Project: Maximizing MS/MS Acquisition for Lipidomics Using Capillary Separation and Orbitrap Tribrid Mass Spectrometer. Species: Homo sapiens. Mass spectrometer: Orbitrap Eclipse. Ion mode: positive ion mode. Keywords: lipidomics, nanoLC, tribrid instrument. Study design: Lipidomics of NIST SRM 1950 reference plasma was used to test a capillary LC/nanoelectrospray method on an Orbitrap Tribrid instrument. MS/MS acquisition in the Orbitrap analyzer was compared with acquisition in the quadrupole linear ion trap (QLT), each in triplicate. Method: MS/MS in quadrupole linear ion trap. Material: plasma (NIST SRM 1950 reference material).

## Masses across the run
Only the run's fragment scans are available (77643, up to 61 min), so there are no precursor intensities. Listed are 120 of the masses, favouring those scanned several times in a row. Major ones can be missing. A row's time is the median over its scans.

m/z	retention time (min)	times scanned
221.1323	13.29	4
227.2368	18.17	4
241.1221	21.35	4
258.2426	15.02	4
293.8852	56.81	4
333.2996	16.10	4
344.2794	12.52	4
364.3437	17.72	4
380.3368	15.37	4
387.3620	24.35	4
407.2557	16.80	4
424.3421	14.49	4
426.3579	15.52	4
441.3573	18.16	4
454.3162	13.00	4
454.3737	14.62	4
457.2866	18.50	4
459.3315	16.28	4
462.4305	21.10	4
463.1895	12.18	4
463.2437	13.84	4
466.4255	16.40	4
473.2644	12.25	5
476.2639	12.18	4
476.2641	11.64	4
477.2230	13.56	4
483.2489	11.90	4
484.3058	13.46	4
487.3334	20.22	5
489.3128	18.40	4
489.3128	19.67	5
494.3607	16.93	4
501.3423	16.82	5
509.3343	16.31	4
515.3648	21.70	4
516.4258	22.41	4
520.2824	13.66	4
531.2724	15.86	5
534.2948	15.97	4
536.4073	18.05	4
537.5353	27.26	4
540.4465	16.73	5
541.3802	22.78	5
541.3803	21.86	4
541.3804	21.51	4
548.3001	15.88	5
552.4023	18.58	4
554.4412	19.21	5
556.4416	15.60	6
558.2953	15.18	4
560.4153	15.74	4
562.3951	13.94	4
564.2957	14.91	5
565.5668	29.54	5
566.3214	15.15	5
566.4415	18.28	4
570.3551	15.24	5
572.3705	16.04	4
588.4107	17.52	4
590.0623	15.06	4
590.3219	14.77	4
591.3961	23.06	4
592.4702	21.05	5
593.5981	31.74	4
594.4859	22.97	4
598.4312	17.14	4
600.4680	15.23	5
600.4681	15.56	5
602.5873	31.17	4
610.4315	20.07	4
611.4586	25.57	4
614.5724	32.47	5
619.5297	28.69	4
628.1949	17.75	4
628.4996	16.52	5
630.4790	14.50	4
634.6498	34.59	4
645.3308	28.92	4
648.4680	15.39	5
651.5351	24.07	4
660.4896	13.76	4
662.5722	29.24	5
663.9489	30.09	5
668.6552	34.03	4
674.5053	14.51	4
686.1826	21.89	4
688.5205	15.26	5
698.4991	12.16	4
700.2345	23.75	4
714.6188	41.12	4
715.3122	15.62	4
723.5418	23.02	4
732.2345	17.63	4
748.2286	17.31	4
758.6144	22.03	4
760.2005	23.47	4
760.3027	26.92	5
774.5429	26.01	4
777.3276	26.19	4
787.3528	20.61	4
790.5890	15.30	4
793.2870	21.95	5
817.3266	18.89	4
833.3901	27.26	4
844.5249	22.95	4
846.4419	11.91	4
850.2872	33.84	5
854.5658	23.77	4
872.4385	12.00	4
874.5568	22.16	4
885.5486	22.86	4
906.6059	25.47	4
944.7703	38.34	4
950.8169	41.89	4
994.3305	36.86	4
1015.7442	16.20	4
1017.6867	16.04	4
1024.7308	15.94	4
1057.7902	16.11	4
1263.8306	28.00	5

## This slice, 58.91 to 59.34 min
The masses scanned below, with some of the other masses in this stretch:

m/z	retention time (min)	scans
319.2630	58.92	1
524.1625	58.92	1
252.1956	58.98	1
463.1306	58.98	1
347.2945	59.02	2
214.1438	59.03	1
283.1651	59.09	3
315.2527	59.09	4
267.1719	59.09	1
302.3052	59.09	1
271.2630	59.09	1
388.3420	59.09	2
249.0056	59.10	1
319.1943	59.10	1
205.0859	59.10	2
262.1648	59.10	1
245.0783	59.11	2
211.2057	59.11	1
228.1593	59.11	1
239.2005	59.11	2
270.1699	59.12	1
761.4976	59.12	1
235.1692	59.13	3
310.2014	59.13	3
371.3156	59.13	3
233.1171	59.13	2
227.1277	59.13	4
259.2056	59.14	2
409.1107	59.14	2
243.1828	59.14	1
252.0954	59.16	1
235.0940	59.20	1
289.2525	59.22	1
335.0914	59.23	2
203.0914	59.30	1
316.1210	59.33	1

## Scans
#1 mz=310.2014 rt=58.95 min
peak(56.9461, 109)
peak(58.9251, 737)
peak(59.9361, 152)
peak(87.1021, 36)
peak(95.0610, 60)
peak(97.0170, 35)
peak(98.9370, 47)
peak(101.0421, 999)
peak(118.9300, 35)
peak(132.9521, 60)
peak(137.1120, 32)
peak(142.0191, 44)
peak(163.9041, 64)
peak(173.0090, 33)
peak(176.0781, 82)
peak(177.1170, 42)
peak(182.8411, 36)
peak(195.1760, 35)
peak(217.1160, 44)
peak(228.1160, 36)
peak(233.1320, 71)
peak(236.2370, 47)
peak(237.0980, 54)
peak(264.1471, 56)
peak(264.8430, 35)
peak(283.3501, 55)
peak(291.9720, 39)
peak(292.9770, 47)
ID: Ion formula C17H28NO4+; adduct and structure open. A better scan would help confirm this. Much of the strong signal is not assigned to this ion.

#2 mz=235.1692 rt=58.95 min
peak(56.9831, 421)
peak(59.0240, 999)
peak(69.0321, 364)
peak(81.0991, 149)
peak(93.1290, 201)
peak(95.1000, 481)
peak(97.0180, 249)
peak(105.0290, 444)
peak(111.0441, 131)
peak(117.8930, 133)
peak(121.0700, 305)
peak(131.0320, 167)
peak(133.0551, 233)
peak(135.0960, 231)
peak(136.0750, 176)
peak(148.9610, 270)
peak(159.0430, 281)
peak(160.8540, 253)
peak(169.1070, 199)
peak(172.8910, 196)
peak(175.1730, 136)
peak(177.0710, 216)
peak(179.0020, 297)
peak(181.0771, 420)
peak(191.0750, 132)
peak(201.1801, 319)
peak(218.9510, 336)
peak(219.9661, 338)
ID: Best ion formula, uncertain: C15H23O2+. Much of the strong signal is not assigned to this ion.

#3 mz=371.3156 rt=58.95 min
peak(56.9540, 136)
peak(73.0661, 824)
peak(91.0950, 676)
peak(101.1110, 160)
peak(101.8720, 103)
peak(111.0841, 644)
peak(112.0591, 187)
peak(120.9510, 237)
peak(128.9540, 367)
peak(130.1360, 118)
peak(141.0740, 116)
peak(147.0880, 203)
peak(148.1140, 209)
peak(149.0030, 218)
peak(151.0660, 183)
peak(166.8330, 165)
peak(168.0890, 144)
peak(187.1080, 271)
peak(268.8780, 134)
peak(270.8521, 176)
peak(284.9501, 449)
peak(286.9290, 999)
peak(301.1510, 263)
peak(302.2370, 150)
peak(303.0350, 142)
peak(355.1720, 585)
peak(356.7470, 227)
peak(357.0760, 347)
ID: Best ion formula, uncertain: C22H43O4+. A better scan would help confirm this. Much of the strong signal is not assigned to this ion.

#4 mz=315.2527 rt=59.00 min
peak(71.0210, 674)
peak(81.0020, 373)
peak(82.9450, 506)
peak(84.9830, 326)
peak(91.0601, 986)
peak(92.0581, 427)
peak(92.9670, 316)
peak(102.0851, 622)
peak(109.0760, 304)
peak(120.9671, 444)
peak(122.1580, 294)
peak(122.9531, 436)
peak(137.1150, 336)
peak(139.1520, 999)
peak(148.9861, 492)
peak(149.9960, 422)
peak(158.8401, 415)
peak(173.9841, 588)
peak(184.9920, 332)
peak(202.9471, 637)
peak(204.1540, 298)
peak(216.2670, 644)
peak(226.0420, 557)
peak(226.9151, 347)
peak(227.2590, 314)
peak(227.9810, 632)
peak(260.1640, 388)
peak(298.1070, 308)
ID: No confident match or formula.

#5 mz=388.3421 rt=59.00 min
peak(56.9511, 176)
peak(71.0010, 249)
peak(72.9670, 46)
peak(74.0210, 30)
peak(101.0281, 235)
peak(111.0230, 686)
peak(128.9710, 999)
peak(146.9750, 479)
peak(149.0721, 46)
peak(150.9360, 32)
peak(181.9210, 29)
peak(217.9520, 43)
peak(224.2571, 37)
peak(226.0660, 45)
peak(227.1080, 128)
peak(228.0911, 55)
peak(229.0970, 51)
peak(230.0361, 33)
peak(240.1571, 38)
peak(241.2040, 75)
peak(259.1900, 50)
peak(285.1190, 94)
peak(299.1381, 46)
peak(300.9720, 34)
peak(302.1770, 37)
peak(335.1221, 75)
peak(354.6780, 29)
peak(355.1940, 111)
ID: Best ion formula, uncertain: C22H46NO4+. Much of the strong signal is not assigned to this ion.

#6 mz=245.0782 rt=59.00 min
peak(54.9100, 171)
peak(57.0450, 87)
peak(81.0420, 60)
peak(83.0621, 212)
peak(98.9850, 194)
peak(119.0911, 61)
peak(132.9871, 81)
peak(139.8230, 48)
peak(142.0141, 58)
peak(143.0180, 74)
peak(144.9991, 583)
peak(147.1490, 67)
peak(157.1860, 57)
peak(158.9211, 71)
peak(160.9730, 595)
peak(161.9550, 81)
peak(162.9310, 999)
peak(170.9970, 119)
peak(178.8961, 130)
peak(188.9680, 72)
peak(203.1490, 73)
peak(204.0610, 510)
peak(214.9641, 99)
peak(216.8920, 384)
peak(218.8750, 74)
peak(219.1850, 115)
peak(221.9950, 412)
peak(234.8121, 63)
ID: No annotation.

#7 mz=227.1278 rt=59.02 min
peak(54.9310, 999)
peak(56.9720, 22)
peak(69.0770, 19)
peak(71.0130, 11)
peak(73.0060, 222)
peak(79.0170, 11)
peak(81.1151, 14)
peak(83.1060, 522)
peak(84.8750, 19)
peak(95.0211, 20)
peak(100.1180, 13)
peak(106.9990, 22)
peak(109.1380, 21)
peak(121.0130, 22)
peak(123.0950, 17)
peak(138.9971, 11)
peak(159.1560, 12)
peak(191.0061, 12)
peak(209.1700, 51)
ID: Best ion formula, uncertain: C12H19O4+. This ion alone may not settle the call. Much of the strong signal is not assigned to this ion.

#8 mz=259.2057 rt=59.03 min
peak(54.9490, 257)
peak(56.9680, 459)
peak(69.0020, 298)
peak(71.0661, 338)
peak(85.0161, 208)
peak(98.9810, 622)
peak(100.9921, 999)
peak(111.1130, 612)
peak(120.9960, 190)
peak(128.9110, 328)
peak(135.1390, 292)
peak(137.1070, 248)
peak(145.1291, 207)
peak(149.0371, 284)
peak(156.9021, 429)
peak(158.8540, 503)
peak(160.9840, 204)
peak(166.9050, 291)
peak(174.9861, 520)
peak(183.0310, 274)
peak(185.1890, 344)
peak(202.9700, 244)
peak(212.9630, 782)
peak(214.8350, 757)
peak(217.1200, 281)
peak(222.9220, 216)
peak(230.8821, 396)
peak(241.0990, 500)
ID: Best ion formula, uncertain: C18H27O+. Much of the strong signal is not assigned to this ion.

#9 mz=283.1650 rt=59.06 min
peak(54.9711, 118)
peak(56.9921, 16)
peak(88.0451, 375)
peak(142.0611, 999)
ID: Best ion formula, uncertain: C14H23N2O4+. A better scan would help confirm this. Confidence 0.78.

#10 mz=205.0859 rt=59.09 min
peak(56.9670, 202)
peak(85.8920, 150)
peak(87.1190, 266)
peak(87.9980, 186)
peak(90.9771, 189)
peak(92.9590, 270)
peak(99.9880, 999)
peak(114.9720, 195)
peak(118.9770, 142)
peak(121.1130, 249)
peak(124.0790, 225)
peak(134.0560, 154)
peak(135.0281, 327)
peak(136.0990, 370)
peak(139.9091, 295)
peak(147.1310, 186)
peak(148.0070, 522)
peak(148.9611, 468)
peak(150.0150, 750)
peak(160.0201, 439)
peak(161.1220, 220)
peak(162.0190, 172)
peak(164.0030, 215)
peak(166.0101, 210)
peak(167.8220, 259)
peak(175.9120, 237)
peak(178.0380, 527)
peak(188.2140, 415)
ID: Best ion formula, uncertain: C12H13O3+. Much of the strong signal is not assigned to this ion.

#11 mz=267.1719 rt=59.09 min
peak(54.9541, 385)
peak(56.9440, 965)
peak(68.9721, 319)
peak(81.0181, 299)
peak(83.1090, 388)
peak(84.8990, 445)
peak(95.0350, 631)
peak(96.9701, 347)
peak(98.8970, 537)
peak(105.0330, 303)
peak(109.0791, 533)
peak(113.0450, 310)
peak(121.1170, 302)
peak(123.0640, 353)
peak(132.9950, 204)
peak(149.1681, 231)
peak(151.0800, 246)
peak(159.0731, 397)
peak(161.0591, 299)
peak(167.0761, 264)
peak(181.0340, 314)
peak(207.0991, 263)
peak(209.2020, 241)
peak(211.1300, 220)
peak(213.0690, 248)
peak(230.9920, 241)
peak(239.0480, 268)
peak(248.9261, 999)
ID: Best ion formula, uncertain: C12H28O4P+. Much of the strong signal is not assigned to this ion.

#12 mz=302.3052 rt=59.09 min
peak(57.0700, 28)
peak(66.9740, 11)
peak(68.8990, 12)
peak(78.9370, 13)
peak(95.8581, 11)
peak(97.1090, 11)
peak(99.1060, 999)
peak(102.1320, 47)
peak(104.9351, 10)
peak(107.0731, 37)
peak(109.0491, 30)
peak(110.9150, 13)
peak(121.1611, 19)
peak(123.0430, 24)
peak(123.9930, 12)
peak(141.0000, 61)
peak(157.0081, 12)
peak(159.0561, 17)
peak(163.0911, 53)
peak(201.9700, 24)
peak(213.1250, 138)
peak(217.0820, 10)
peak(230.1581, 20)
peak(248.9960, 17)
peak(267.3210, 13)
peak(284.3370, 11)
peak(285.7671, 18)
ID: Best ion formula, uncertain: C18H40NO2+. Much of the strong signal is not assigned to this ion.

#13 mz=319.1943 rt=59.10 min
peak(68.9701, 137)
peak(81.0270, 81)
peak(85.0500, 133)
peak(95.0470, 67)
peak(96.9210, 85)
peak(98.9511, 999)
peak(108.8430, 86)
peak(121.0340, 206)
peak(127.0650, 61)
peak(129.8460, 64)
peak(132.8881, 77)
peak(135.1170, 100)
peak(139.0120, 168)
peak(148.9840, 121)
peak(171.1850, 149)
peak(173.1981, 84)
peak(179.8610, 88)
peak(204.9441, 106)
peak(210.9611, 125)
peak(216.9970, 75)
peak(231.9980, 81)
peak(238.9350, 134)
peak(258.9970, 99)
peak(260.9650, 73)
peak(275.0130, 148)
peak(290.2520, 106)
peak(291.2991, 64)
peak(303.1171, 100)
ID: No annotation.

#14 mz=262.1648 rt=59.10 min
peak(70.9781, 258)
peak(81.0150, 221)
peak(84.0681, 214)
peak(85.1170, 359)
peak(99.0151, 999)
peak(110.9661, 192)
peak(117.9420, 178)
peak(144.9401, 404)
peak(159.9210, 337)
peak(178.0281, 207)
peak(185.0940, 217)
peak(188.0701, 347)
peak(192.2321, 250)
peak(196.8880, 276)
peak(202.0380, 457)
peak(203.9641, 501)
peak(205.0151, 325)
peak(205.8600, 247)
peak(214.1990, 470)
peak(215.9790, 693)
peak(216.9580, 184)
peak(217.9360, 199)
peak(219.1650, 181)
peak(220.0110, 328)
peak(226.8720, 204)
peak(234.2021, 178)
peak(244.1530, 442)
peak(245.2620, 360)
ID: Best ion formula, uncertain: C12H24NO5+. This ion alone may not settle the call. Much of the strong signal is not assigned to this ion.

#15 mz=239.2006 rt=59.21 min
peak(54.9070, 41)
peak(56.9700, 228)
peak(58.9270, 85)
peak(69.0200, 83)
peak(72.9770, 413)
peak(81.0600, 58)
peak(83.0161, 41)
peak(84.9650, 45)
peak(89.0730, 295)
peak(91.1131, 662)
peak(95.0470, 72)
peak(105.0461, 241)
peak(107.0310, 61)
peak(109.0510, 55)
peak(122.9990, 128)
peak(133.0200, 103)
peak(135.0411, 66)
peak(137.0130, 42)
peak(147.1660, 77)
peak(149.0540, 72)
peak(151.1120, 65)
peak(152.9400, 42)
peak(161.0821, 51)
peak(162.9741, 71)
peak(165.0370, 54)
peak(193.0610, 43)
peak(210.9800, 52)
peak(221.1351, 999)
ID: Best ion formula, uncertain: C15H27O2+. Much of the strong signal is not assigned to this ion.

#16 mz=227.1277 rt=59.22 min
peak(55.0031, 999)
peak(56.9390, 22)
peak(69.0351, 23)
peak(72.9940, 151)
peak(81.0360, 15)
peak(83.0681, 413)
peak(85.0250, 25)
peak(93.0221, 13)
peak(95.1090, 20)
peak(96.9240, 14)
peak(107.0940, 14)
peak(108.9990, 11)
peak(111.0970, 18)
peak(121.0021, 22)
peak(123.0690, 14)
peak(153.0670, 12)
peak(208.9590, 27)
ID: Ion formula C12H19O4+; adduct and structure open. A better scan would help confirm this. Much of the strong signal is not assigned to this ion.

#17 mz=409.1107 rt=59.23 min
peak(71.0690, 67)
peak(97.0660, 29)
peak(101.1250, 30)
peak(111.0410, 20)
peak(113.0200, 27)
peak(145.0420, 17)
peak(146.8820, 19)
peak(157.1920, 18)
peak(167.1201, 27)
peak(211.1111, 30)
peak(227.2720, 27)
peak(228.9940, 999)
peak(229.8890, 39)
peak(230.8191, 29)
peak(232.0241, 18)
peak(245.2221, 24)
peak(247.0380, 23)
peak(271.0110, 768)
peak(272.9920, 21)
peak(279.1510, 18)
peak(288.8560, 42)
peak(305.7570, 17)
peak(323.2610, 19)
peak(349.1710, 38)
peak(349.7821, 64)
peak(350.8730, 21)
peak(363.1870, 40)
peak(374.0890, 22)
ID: Unassigned.

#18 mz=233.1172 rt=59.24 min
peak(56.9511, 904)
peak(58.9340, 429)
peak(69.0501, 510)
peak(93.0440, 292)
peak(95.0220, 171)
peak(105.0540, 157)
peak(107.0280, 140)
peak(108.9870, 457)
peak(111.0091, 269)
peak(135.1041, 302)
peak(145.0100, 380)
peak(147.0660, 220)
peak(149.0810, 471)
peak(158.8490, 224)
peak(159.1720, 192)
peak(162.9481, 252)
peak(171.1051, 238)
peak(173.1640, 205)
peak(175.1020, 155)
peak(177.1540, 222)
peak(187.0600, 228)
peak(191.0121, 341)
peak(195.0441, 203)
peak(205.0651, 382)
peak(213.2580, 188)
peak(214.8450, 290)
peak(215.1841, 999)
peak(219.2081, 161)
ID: Best ion formula, uncertain: C14H17O3+. This ion alone may not settle the call. Much of the strong signal is not assigned to this ion.

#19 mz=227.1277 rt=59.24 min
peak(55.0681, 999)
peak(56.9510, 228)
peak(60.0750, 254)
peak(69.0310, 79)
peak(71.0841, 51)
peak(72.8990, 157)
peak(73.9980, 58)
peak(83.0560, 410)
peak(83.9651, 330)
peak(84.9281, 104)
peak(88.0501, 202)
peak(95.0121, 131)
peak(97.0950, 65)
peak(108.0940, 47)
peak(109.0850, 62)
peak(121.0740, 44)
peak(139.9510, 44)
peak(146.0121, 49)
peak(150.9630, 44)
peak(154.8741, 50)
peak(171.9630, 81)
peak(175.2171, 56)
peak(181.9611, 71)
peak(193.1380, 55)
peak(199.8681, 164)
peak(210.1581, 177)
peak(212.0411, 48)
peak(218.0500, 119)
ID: Best ion formula, uncertain: C12H19O4+. Much of the strong signal is not assigned to this ion.

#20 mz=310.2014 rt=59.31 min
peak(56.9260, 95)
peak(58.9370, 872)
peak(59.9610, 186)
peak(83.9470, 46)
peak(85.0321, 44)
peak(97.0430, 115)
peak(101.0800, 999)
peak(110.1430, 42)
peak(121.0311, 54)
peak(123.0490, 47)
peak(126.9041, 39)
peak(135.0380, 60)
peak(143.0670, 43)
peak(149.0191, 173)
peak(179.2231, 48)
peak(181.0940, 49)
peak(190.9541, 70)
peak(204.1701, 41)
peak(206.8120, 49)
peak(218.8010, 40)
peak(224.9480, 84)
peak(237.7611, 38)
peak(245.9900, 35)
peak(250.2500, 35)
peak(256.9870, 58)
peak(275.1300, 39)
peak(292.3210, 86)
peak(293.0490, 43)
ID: Best ion formula, uncertain: C17H28NO4+. Much of the strong signal is not assigned to this ion.

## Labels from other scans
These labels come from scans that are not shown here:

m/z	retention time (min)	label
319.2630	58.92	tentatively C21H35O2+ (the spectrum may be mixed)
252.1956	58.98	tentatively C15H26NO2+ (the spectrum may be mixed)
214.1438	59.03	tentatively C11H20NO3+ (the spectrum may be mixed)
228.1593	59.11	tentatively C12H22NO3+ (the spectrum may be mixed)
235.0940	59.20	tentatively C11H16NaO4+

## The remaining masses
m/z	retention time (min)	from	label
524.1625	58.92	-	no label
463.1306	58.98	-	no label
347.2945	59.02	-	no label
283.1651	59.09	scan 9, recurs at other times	tentatively C14H23N2O4+ (perhaps background, or a peak's tail)
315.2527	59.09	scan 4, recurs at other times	no label (perhaps background, or a peak's tail)
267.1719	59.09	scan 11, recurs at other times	tentatively C12H28O4P+ (the spectrum may be mixed) (perhaps background, or a peak's tail)
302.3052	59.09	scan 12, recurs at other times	tentatively C18H40NO2+ (the spectrum may be mixed) (perhaps background, or a peak's tail)
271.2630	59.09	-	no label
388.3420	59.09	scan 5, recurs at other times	tentatively C22H46NO4+ (the spectrum may be mixed) (perhaps background, or a peak's tail)
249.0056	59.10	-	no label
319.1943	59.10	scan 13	no label
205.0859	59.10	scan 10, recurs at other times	tentatively C12H13O3+ (the spectrum may be mixed) (perhaps background, or a peak's tail)
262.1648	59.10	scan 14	tentatively C12H24NO5+ (the spectrum may be mixed)
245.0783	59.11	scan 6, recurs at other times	no label (perhaps background, or a peak's tail)
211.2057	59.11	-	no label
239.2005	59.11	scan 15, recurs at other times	tentatively C15H27O2+ (the spectrum may be mixed) (perhaps background, or a peak's tail)
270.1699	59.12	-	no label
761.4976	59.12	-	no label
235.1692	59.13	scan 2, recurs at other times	tentatively C15H23O2+ (the spectrum may be mixed) (perhaps background, or a peak's tail)
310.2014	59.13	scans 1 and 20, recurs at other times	probably C17H28NO4+ (the spectrum may be mixed) (perhaps background, or a peak's tail)
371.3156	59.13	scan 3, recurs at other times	tentatively C22H43O4+ (the spectrum may be mixed) (perhaps background, or a peak's tail)
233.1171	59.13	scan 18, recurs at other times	tentatively C14H17O3+ (the spectrum may be mixed) (perhaps background, or a peak's tail)
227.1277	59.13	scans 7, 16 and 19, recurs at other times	tentatively C12H19O4+ (the spectrum may be mixed) (perhaps background, or a peak's tail)
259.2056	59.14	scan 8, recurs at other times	tentatively C18H27O+ (the spectrum may be mixed) (perhaps background, or a peak's tail)
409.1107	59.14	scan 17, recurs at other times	no label (perhaps background, or a peak's tail)
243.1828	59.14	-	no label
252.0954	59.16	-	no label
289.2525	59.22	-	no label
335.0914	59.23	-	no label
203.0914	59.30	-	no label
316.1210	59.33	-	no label